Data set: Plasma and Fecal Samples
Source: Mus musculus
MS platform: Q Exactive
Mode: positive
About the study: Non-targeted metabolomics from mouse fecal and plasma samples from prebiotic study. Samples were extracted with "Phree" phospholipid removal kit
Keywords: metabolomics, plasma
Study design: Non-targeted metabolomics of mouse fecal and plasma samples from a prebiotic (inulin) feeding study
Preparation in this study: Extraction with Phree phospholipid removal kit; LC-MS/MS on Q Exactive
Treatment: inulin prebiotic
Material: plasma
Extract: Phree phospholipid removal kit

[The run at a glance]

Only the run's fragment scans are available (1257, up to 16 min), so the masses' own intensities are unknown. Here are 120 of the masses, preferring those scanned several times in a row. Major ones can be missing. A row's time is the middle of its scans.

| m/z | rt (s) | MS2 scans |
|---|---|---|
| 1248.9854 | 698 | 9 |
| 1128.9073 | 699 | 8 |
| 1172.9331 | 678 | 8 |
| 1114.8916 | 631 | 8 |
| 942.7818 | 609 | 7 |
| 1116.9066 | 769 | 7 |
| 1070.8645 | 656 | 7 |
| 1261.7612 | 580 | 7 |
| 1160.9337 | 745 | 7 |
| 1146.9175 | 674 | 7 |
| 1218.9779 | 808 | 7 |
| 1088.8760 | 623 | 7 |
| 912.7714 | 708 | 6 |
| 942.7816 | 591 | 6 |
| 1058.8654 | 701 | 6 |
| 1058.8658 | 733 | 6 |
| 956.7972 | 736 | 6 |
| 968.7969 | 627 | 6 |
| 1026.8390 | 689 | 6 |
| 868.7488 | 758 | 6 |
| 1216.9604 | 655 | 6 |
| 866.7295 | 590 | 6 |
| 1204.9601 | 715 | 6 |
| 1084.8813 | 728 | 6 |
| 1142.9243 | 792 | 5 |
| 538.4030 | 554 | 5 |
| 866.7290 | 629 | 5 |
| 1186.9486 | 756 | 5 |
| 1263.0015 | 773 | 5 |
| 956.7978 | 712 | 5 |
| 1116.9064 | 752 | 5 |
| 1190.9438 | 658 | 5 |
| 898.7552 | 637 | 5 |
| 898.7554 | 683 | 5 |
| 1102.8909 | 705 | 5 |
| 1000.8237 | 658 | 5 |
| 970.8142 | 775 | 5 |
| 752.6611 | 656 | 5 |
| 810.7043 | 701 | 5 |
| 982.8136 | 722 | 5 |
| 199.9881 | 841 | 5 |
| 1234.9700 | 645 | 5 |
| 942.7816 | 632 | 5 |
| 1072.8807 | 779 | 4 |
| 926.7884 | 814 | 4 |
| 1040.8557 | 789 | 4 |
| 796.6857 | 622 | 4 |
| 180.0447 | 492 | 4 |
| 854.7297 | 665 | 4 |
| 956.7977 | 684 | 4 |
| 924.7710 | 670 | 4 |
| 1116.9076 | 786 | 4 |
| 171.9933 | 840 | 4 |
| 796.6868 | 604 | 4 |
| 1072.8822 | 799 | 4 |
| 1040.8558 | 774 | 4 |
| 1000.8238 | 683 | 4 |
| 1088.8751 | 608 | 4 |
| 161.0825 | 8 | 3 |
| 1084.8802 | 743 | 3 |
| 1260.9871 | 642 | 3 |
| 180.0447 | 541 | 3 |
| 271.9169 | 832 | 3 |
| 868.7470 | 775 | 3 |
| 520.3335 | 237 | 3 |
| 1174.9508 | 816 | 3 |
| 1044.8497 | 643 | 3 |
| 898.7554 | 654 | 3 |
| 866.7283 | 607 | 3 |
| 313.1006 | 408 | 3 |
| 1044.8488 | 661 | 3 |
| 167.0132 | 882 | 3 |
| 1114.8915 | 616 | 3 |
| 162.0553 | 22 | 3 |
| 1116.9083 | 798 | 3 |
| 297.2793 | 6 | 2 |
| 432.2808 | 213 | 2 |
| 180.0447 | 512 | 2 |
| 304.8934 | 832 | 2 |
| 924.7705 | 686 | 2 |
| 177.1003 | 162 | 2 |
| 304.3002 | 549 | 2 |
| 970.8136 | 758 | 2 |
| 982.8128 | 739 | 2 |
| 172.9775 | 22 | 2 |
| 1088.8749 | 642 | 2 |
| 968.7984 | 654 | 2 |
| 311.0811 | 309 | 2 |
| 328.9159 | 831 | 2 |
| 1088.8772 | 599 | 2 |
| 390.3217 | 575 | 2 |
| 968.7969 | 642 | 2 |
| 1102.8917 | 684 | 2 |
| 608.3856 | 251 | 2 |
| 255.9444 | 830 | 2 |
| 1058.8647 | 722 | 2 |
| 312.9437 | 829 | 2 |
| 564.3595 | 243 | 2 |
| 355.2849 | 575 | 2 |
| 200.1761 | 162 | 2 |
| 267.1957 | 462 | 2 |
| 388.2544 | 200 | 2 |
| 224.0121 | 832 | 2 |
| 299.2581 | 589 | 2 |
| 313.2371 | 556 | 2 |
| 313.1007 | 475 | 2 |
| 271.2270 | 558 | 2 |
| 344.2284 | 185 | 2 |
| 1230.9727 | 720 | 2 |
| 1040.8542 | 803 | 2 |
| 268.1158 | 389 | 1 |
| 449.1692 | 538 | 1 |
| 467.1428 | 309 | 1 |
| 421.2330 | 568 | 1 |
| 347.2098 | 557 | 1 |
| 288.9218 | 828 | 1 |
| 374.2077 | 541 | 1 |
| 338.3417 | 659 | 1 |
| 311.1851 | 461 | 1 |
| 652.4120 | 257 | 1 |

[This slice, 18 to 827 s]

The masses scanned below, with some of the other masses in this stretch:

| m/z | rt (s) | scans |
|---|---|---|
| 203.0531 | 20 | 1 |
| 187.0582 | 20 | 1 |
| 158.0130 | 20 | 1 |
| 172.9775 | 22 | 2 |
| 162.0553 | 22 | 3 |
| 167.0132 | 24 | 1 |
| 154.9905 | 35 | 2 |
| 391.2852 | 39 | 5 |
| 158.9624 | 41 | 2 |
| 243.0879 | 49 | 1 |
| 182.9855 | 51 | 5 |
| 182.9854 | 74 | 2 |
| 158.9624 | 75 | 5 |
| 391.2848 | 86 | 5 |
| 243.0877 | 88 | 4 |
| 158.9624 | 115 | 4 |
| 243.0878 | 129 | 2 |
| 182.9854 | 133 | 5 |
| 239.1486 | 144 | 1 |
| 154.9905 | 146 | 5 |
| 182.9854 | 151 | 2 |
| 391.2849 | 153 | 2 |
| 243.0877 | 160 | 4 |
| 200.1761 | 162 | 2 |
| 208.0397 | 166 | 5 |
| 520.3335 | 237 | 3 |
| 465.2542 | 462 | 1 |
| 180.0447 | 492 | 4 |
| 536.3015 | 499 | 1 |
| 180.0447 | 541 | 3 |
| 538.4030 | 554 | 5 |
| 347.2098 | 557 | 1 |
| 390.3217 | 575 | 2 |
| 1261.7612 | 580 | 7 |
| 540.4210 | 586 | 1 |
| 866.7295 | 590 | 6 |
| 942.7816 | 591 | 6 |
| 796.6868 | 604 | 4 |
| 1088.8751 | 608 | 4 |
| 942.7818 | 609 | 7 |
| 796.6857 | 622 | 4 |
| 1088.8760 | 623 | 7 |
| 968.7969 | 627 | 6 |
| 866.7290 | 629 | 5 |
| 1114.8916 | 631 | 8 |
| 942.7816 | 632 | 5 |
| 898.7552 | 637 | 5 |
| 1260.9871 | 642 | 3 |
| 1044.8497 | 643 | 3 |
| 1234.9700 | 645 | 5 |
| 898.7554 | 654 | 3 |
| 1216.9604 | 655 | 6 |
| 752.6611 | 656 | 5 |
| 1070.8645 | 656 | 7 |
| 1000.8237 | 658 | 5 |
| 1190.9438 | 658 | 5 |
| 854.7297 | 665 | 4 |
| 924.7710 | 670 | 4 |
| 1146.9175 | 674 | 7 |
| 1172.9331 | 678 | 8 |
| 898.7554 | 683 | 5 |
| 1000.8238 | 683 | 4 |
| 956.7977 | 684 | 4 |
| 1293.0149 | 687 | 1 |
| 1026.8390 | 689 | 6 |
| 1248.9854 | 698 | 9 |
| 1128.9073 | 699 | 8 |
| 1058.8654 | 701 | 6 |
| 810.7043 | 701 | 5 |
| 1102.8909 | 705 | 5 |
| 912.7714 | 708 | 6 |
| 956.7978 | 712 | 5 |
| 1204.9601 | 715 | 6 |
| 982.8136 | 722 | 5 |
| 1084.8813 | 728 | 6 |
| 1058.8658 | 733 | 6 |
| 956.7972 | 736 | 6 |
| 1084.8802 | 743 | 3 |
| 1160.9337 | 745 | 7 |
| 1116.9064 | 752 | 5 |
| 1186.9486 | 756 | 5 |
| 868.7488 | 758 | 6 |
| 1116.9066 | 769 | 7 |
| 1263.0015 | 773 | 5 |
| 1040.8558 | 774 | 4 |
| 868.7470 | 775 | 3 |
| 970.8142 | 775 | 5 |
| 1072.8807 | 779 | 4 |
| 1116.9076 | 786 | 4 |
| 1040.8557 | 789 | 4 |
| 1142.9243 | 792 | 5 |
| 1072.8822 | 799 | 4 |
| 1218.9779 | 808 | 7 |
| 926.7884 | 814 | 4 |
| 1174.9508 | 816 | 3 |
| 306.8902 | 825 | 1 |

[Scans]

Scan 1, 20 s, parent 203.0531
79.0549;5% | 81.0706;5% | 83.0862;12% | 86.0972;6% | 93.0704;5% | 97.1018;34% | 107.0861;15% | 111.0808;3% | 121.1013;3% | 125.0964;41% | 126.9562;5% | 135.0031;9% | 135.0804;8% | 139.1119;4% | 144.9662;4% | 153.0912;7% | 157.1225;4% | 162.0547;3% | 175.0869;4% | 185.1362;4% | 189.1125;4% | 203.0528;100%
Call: Small ions: 79.0549 C6H7+.

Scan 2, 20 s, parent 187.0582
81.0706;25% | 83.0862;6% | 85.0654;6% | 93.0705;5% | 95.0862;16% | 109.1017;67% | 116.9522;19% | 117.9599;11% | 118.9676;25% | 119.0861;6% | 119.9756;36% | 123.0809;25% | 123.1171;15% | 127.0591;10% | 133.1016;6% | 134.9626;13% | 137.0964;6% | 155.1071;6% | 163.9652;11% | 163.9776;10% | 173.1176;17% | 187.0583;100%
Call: Likely inorganic or metal-containing ion. This scan alone may not settle the call.

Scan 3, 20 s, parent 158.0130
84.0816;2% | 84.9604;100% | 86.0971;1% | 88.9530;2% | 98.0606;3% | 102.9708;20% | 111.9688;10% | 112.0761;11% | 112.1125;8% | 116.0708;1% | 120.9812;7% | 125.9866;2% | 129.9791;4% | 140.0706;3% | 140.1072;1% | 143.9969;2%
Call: Likely inorganic or metal-containing ion.

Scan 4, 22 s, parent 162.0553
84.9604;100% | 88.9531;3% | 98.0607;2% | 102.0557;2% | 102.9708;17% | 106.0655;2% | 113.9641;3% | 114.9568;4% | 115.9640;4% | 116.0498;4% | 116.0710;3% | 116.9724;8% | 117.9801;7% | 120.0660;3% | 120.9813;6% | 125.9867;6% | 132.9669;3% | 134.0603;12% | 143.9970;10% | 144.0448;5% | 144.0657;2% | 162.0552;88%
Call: Tentative composition C9H8NO2+. Much of the strong signal is not assigned to this ion.

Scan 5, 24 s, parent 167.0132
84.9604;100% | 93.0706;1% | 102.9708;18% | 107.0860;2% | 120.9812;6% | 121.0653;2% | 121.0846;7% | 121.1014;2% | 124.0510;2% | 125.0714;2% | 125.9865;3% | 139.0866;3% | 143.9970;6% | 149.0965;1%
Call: Likely inorganic or metal-containing ion.

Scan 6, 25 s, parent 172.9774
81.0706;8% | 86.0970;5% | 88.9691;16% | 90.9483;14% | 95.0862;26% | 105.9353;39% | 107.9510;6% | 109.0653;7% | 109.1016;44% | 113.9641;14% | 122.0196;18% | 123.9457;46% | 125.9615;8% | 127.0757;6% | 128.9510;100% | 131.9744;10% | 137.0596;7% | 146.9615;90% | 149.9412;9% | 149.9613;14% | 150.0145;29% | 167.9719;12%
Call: Likely inorganic or metal-containing ion.

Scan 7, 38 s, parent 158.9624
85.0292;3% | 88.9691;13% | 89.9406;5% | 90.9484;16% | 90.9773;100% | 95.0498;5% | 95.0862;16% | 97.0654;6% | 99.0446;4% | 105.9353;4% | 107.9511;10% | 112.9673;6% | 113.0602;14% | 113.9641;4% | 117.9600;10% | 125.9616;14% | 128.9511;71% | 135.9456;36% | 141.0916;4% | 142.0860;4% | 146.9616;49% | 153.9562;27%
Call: Likely salt cluster ion.

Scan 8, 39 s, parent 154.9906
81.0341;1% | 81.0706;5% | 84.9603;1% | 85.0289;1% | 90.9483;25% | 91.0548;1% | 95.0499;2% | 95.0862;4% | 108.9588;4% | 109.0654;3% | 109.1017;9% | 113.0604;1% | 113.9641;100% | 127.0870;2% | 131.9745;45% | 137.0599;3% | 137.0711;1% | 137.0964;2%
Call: Reads as iron adduct ion (FeC4H7N2O+).

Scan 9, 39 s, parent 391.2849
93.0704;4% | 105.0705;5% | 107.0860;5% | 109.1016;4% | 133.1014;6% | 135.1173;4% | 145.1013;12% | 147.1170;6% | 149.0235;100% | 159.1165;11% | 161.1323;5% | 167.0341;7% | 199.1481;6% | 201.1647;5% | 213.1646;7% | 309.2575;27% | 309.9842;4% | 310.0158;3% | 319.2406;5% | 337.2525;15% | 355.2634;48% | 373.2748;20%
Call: Likely 12-Ketolithocholic acid, CC(CCC(=O)O)C1CCC2C3CCC4CC(O)CCC4(C)C3CC(=O)C12C or a close isomer (C24H38O4, [M+H]+). Likely class: Steroids and steroid derivatives.
Peak assignments:
  373.2748 = C24H37O3+ (loss of H2O)
  355.2634 = C24H35O2+ (loss of 2 H2O)
  337.2525 = C24H33O+ (loss of 3 H2O)
  309.2575 = C23H33+
  213.1646 = C16H21+
  201.1647 = C15H21+
  199.1481 = C15H19+
  167.0341 = C8H7O4+
  161.1323 = C12H17+
  159.1165 = C12H15+
  149.0235 = C8H5O3+
  147.1170 = C11H15+
  145.1013 = C11H13+
  133.1014 = C10H13+
  107.0860 = C8H11+
  105.0705 = C8H9+
Chance of each structure for C24H38O4 [M+H]+:
  12-Ketolithocholic acid, CC(CCC(=O)O)C1CCC2C3CCC4CC(O)CCC4(C)C3CC(=O)C12C, p=0.20
  3beta-Hydroxy-11-oxo-5beta-cholan-24-oic Acid, CC(CCC(=O)O)C1CCC2C3CCC4CC(O)CCC4(C)C3C(=O)CC12C, p=0.12
  3alpha,7beta-Dihydroxy-5beta-chol-22-en-24-oic Acid, CC(C=CC(=O)O)C1CCC2C3C(O)CC4CC(O)CCC4(C)C3CCC12C, p=0.06
  7beta-Hydroxy-12-oxo-5beta-cholan-24-oic Acid, CC(CCC(=O)O)C1CCC2C3C(O)CC4CCCCC4(C)C3CC(=O)C12C, p=0.05
  not listed, p=0.57

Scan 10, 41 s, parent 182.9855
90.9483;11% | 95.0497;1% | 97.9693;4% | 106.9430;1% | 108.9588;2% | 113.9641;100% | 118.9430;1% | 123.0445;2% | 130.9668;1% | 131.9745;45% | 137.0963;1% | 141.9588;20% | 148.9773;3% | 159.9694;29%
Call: Likely inorganic or metal-containing ion.

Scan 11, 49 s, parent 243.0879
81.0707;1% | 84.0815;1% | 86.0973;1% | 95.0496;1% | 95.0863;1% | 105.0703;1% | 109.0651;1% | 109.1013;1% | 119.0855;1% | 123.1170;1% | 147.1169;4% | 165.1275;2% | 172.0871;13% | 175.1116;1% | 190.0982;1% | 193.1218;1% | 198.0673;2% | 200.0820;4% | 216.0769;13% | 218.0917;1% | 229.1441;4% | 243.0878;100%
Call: Likely lumichrome, Cc1cc2nc3[nH]c(=O)[nH]c(=O)c3nc2cc1C (C12H10N4O2, [M+H]+). Likely class: Pteridines and derivatives.
Peak assignments:
  243.0878 = precursor
  216.0769 = C11H10N3O2+ (loss of HCN)
  200.0820 = C11H10N3O+ (loss of HNCO)
  198.0673 = C11H8N3O+ (loss of CH3NO)
  172.0871 = C10H10N3+ (loss of C2HNO2)
  119.0855 = C9H11+
  105.0703 = C8H9+
  95.0496 = C6H7O+
Chance of each structure for C12H10N4O2 [M+H]+:
  lumichrome, Cc1cc2nc3[nH]c(=O)[nH]c(=O)c3nc2cc1C, p=0.73
  not listed, p=0.27

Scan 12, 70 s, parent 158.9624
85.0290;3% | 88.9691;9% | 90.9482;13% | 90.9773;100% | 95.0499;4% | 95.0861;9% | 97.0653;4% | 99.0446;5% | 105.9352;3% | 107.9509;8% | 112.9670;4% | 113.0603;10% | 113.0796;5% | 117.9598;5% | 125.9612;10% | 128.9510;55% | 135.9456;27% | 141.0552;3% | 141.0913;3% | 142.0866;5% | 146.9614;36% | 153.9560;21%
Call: Likely salt cluster ion.

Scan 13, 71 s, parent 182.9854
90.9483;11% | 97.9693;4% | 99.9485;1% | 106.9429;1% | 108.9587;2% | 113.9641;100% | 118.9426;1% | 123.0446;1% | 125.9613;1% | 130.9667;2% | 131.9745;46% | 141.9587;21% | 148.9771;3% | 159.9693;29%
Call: Likely inorganic or metal-containing ion.

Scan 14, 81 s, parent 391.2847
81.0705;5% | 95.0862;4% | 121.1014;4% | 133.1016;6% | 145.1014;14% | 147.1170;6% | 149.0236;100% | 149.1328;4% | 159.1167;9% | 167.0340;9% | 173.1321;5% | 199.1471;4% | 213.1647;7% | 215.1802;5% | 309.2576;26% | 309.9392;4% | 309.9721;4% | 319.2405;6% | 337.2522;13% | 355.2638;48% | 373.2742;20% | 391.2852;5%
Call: Likely 12-Ketolithocholic acid, CC(CCC(=O)O)C1CCC2C3CCC4CC(O)CCC4(C)C3CC(=O)C12C or a close isomer (C24H38O4, [M+H]+). Likely class: Steroids and steroid derivatives.
Peak assignments:
  391.2852 = precursor
  373.2742 = C24H37O3+ (loss of H2O)
  355.2638 = C24H35O2+ (loss of 2 H2O)
  337.2522 = C24H33O+ (loss of 3 H2O)
  309.2576 = C23H33+
  215.1802 = C16H23+
  213.1647 = C16H21+
  173.1321 = C13H17+
  167.0340 = C8H7O4+
  159.1167 = C12H15+
  149.1328 = C11H17+
  149.0236 = C8H5O3+
  147.1170 = C11H15+
  145.1014 = C11H13+
  133.1016 = C10H13+
  121.1014 = C9H13+
  95.0862 = C7H11+
  81.0705 = C6H9+
Chance of each structure for C24H38O4 [M+H]+:
  12-Ketolithocholic acid, CC(CCC(=O)O)C1CCC2C3CCC4CC(O)CCC4(C)C3CC(=O)C12C, p=0.20
  3beta-Hydroxy-11-oxo-5beta-cholan-24-oic Acid, CC(CCC(=O)O)C1CCC2C3CCC4CC(O)CCC4(C)C3C(=O)CC12C, p=0.12
  3alpha,7beta-Dihydroxy-5beta-chol-22-en-24-oic Acid, CC(C=CC(=O)O)C1CCC2C3C(O)CC4CC(O)CCC4(C)C3CCC12C, p=0.06
  7beta-Hydroxy-12-oxo-5beta-cholan-24-oic Acid, CC(CCC(=O)O)C1CCC2C3C(O)CC4CCCCC4(C)C3CC(=O)C12C, p=0.05
  not listed, p=0.57

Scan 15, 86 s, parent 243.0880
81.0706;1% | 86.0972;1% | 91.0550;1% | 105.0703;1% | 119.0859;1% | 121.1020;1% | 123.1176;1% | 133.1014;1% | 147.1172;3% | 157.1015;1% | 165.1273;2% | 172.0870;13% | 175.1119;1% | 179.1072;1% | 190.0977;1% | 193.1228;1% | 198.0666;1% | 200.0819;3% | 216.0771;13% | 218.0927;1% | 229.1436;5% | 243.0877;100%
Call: Likely lumichrome, Cc1cc2nc3[nH]c(=O)[nH]c(=O)c3nc2cc1C (C12H10N4O2, [M+H]+). Likely class: Pteridines and derivatives.
Peak assignments:
  243.0877 = precursor
  216.0771 = C11H10N3O2+ (loss of HCN)
  200.0819 = C11H10N3O+ (loss of HNCO)
  198.0666 = C11H8N3O+ (loss of CH3NO)
  172.0870 = C10H10N3+ (loss of C2HNO2)
  119.0859 = C9H11+
  105.0703 = C8H9+
  91.0550 = C7H7+
Chance of each structure for C12H10N4O2 [M+H]+:
  lumichrome, Cc1cc2nc3[nH]c(=O)[nH]c(=O)c3nc2cc1C, p=0.73
  not listed, p=0.27

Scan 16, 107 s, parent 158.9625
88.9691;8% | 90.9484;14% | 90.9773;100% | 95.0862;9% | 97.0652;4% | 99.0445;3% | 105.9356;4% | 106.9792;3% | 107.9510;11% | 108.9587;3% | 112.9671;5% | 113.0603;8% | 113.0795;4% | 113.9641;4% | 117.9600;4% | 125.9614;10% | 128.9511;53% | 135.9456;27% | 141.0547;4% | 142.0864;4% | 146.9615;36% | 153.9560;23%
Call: Likely salt cluster ion.

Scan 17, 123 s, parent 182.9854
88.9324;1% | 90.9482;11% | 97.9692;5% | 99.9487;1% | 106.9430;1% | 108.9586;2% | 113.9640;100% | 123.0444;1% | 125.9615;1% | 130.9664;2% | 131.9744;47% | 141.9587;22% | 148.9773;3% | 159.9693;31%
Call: Likely inorganic or metal-containing ion.

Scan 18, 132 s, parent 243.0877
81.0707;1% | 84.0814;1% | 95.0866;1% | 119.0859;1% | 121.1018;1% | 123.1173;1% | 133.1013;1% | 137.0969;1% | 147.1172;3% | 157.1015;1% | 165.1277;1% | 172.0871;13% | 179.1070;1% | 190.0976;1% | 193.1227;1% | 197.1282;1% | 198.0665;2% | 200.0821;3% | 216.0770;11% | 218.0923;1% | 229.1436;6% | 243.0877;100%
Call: Tentatively lumichrome, Cc1cc2nc3[nH]c(=O)[nH]c(=O)c3nc2cc1C (C12H10N4O2, [M+H]+). This scan alone may not settle the call.
Peak assignments:
  243.0877 = precursor
  216.0770 = C11H10N3O2+ (loss of HCN)
  200.0821 = C11H10N3O+ (loss of HNCO)
  198.0665 = C11H8N3O+ (loss of CH3NO)
  172.0871 = C10H10N3+ (loss of C2HNO2)
  119.0859 = C9H11+
Chance of each structure for C12H10N4O2 [M+H]+:
  lumichrome, Cc1cc2nc3[nH]c(=O)[nH]c(=O)c3nc2cc1C, p=0.52
  not listed, p=0.48

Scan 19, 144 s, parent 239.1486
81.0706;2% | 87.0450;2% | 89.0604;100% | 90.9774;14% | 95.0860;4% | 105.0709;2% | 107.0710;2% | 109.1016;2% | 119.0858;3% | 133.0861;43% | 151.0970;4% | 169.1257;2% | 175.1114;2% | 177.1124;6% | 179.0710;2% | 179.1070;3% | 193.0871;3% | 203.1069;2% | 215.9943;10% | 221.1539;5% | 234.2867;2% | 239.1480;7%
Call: Likely pentaethylene glycol, OCCOCCOCCOCCOCCO (C10H22O6, [M+H]+). Likely class: Organooxygen compounds.
Peak assignments:
  239.1480 = precursor
  177.1124 = C8H17O4+ (loss of C2H6O2)
  151.0970 = C6H15O4+ (loss of C4H8O2)
  133.0861 = C6H13O3+
  89.0604 = C4H9O2+
Chance of each structure for C10H22O6 [M+H]+:
  pentaethylene glycol, OCCOCCOCCOCCOCCO, p=0.87
  not listed, p=0.13

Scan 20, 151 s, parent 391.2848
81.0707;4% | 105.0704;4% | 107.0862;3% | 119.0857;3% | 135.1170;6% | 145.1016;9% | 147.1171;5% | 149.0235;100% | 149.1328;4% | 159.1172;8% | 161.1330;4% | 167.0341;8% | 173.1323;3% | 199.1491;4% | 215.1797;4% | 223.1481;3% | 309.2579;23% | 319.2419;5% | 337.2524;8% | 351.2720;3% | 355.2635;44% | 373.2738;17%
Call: Likely 12-Ketolithocholic acid, CC(CCC(=O)O)C1CCC2C3CCC4CC(O)CCC4(C)C3CC(=O)C12C or a close isomer (C24H38O4, [M+H]+).
Peak assignments:
  373.2738 = C24H37O3+ (loss of H2O)
  355.2635 = C24H35O2+ (loss of 2 H2O)
  337.2524 = C24H33O+ (loss of 3 H2O)
  319.2419 = C24H31+
  309.2579 = C23H33+
  215.1797 = C16H23+
  167.0341 = C8H7O4+
  159.1172 = C12H15+
  149.1328 = C11H17+
  149.0235 = C8H5O3+
  147.1171 = C11H15+
  145.1016 = C11H13+
  135.1170 = C10H15+
  105.0704 = C8H9+
Chance of each structure for C24H38O4 [M+H]+:
  12-Ketolithocholic acid, CC(CCC(=O)O)C1CCC2C3CCC4CC(O)CCC4(C)C3CC(=O)C12C, p=0.20
  3beta-Hydroxy-11-oxo-5beta-cholan-24-oic Acid, CC(CCC(=O)O)C1CCC2C3CCC4CC(O)CCC4(C)C3C(=O)CC12C, p=0.12
  3alpha,7beta-Dihydroxy-5beta-chol-22-en-24-oic Acid, CC(C=CC(=O)O)C1CCC2C3C(O)CC4CC(O)CCC4(C)C3CCC12C, p=0.06
  7beta-Hydroxy-12-oxo-5beta-cholan-24-oic Acid, CC(CCC(=O)O)C1CCC2C3C(O)CC4CCCCC4(C)C3CC(=O)C12C, p=0.05
  not listed, p=0.57

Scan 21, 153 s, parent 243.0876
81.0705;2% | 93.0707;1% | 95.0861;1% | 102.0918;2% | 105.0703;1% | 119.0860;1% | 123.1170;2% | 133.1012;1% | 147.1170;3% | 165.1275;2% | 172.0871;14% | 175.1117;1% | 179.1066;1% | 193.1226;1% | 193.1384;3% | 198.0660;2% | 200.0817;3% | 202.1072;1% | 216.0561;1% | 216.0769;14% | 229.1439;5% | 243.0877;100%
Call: Tentatively lumichrome, Cc1cc2nc3[nH]c(=O)[nH]c(=O)c3nc2cc1C (C12H10N4O2, [M+H]+). Likely class: Pteridines and derivatives.
Peak assignments:
  243.0877 = precursor
  216.0769 = C11H10N3O2+ (loss of HCN)
  200.0817 = C11H10N3O+ (loss of HNCO)
  198.0660 = C11H8N3O+ (loss of CH3NO)
  172.0871 = C10H10N3+ (loss of C2HNO2)
  119.0860 = C9H11+
  105.0703 = C8H9+
Chance of each structure for C12H10N4O2 [M+H]+:
  lumichrome, Cc1cc2nc3[nH]c(=O)[nH]c(=O)c3nc2cc1C, p=0.54
  8,9-dimethyl-1H-pyrimido[5,4-c]cinnoline-2,4-dione, Cc1cc2nnc3c(=O)[nH]c(=O)[nH]c3c2cc1C, p=0.03
  not listed, p=0.43

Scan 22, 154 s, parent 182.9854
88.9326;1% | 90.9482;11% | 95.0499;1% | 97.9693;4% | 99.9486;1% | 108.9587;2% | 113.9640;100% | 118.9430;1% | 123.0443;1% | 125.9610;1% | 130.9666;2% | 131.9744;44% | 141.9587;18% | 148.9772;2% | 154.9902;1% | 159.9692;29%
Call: Likely inorganic or metal-containing ion.

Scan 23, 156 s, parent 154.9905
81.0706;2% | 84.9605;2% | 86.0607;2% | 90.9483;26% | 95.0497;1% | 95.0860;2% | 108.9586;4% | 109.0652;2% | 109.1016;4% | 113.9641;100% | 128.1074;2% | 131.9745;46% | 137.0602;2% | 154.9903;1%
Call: Reads as iron adduct ion (FeC4H7N2O+).

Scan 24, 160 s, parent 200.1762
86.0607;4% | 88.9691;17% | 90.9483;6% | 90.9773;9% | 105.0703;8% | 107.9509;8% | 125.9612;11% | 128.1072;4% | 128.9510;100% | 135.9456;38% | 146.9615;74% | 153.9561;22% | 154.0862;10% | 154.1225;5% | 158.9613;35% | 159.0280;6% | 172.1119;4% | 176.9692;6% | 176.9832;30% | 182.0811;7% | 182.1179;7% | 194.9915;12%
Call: No confident match or formula.

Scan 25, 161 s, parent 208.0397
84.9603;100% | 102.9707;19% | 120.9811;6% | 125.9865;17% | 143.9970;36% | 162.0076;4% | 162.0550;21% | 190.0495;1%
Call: Reads as calcium adduct ion (CaC7H10N3O2+).

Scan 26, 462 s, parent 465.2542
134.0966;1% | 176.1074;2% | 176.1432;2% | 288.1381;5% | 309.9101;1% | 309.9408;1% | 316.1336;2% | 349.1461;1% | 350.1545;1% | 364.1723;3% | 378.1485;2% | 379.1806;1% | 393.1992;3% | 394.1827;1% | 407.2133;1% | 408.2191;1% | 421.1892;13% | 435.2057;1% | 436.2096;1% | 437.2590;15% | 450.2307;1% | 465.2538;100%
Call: Precursor loses CO to 437.2590. Small ions: 134.0966 C9H12N+.

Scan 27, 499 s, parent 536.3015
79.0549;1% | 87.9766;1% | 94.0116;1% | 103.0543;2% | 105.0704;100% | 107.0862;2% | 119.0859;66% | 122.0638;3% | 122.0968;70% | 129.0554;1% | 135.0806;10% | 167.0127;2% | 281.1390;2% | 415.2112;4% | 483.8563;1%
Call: Ranked ion formulas (unconfirmed): C32H42NO6+ 0.87. Assuming C32H42NO6+: assigned product ions: 415.2112 C24H31O6+, 135.0806 C9H11O+, 122.0968 C8H12N+, 119.0859 C9H11+, 105.0704 C8H9+.

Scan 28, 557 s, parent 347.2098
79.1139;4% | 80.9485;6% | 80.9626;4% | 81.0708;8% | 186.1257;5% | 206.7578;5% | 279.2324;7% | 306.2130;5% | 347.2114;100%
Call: The ion is C21H28N2NaO+. Another ion of the same compound would help confirm this.

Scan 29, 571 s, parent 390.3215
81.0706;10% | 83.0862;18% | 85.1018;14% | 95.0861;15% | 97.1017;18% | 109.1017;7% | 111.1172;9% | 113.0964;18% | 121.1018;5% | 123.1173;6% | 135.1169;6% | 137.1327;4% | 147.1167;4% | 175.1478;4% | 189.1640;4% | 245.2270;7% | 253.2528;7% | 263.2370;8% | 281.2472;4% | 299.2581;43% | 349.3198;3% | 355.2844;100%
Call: Likely the lipid MG 18:1;O (C21H40O5, [M+NH4]+).
Peak assignments:
  355.2844 = C21H39O4+ (loss of H2O + NH3)
  299.2581 = C18H35O3+ (loss of C3H9NO2)
  263.2370 = C18H31O+
  253.2528 = C17H33O+
  245.2270 = C18H29+
  147.1167 = C11H15+
  135.1169 = C10H15+
  123.1173 = C9H15+
  121.1018 = C9H13+
  113.0964 = C7H13O+
  111.1172 = C8H15+
  109.1017 = C8H13+
  97.1017 = C7H13+
  95.0861 = C7H11+
  85.1018 = C6H13+
  83.0862 = C6H11+
  81.0706 = C6H9+

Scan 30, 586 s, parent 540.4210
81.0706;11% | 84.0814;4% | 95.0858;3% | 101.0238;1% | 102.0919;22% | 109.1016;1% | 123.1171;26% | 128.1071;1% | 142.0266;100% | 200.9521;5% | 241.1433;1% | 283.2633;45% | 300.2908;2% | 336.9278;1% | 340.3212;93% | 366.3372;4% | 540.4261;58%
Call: Small ions: 123.1171 C9H15+, 102.0919 C5H12NO+, 81.0706 C6H9+.

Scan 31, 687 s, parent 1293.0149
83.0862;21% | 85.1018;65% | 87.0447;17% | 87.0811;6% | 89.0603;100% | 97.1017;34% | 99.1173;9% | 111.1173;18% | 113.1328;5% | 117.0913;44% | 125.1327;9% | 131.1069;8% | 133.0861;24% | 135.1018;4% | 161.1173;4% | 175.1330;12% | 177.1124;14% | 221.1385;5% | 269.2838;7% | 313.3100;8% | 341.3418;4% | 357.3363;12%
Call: Small ions: 133.0861 C6H13O3+, 131.1069 C7H15O2+, 125.1327 C9H17+, 117.0913 C6H13O2+, 113.1328 C8H17+, 111.1173 C8H15+, 99.1173 C7H15+, 97.1017 C7H13+, 89.0603 C4H9O2+, 87.0811 C5H11O+, 87.0447 C4H7O2+, 85.1018 C6H13+, 83.0862 C6H11+. Possible markers: 133.0861 (polyethylene glycol unit), 89.0603 (polyethylene glycol unit).

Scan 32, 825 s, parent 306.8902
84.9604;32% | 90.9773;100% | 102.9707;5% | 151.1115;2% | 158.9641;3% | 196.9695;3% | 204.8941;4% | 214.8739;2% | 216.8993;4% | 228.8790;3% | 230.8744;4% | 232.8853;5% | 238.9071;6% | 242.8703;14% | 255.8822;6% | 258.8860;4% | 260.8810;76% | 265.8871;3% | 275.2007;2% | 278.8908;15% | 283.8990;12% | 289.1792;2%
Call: Likely inorganic or metal-containing ion.

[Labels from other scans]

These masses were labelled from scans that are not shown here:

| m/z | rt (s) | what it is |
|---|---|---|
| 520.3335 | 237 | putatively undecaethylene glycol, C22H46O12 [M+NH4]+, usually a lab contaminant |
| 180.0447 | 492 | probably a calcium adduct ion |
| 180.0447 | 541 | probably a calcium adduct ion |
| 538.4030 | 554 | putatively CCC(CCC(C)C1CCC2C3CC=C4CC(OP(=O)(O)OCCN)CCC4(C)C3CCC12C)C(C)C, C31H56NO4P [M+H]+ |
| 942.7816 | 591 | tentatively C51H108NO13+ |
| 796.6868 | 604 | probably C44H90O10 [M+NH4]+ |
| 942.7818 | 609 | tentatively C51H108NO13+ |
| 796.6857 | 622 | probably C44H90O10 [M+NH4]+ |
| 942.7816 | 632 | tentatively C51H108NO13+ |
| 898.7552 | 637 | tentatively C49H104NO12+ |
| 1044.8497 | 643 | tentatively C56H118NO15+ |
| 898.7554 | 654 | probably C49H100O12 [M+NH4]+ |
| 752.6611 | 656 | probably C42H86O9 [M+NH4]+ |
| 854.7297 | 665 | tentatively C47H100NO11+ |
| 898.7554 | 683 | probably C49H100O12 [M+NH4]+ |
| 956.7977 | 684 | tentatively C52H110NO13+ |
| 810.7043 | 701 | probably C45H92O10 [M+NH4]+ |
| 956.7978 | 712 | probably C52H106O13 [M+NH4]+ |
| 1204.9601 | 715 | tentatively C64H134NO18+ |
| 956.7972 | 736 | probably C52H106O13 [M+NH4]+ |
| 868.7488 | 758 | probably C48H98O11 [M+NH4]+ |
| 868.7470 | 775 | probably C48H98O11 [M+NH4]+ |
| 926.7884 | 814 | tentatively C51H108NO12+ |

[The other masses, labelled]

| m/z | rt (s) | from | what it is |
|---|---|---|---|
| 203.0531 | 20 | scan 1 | not assigned |
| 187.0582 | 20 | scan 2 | probably an inorganic or metal-containing ion |
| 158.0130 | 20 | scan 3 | probably an inorganic or metal-containing ion |
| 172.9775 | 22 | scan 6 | probably an inorganic or metal-containing ion |
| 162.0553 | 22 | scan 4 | tentatively C9H8NO2+ (the spectrum may be mixed) |
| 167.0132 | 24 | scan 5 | probably an inorganic or metal-containing ion |
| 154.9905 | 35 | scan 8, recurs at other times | probably an iron adduct ion (perhaps background, or a peak's tail) |
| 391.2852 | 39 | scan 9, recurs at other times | likely 12-Ketolithocholic acid or an isomer, C24H38O4 [M+H]+ (perhaps background, or a peak's tail) |
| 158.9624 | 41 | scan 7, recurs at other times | probably a salt cluster ion (perhaps background, or a peak's tail) |
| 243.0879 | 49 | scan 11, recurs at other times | likely lumichrome, C12H10N4O2 [M+H]+ (perhaps background, or a peak's tail) |
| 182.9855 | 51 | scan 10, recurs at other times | probably an inorganic or metal-containing ion (perhaps background, or a peak's tail) |
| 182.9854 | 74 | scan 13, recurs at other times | probably an inorganic or metal-containing ion (perhaps background, or a peak's tail) |
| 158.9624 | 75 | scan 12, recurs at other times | probably a salt cluster ion (perhaps background, or a peak's tail) |
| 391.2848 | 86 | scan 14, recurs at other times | likely 12-Ketolithocholic acid or an isomer, C24H38O4 [M+H]+ (perhaps background, or a peak's tail) |
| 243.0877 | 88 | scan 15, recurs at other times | likely lumichrome, C12H10N4O2 [M+H]+ (perhaps background, or a peak's tail) |
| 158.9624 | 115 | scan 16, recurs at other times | probably a salt cluster ion (perhaps background, or a peak's tail) |
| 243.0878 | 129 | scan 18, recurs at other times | tentatively lumichrome, C12H10N4O2 [M+H]+ (perhaps background, or a peak's tail) |
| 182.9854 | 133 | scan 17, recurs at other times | probably an inorganic or metal-containing ion (perhaps background, or a peak's tail) |
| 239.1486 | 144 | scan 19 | likely pentaethylene glycol, C10H22O6 [M+H]+, usually a lab contaminant |
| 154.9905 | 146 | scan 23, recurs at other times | probably an iron adduct ion (perhaps background, or a peak's tail) |
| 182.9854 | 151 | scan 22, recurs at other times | probably an inorganic or metal-containing ion (perhaps background, or a peak's tail) |
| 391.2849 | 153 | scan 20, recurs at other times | likely 12-Ketolithocholic acid or an isomer, C24H38O4 [M+H]+ (perhaps background, or a peak's tail) |
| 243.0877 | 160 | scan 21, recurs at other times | tentatively lumichrome, C12H10N4O2 [M+H]+ (perhaps background, or a peak's tail) |
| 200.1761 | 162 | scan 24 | not assigned |
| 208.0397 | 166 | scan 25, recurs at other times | probably a calcium adduct ion (perhaps background, or a peak's tail) |
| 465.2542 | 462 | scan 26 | not assigned |
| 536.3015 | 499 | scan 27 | not assigned |
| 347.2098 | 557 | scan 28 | probably C21H28N2NaO+ |
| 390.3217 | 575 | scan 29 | likely MG 18:1;O, C21H40O5 [M+NH4]+ |
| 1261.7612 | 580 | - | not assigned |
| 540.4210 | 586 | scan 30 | not assigned |
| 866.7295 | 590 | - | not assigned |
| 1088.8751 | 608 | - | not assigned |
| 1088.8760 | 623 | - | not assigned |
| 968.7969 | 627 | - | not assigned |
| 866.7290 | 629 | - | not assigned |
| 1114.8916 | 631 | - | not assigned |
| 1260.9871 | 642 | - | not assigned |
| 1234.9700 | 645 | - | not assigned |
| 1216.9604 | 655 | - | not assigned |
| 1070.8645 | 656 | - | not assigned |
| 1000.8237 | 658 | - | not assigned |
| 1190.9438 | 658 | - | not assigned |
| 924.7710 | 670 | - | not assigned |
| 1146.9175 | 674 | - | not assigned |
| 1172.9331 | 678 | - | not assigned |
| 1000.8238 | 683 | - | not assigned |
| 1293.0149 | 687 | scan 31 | not assigned |
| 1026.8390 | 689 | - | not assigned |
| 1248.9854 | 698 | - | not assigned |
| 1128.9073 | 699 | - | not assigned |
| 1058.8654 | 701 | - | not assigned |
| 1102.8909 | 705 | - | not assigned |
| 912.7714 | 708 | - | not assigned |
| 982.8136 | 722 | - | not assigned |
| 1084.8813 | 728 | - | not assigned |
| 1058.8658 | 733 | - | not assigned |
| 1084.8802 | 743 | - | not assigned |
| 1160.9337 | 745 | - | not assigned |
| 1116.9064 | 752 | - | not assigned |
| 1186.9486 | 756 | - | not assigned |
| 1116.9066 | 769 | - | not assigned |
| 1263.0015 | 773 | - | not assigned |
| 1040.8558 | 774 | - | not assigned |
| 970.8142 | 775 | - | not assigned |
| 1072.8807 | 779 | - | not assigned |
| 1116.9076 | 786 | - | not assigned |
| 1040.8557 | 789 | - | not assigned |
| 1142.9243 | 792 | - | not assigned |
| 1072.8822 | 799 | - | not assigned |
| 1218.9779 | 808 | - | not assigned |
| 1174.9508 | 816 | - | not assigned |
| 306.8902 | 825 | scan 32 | probably an inorganic or metal-containing ion |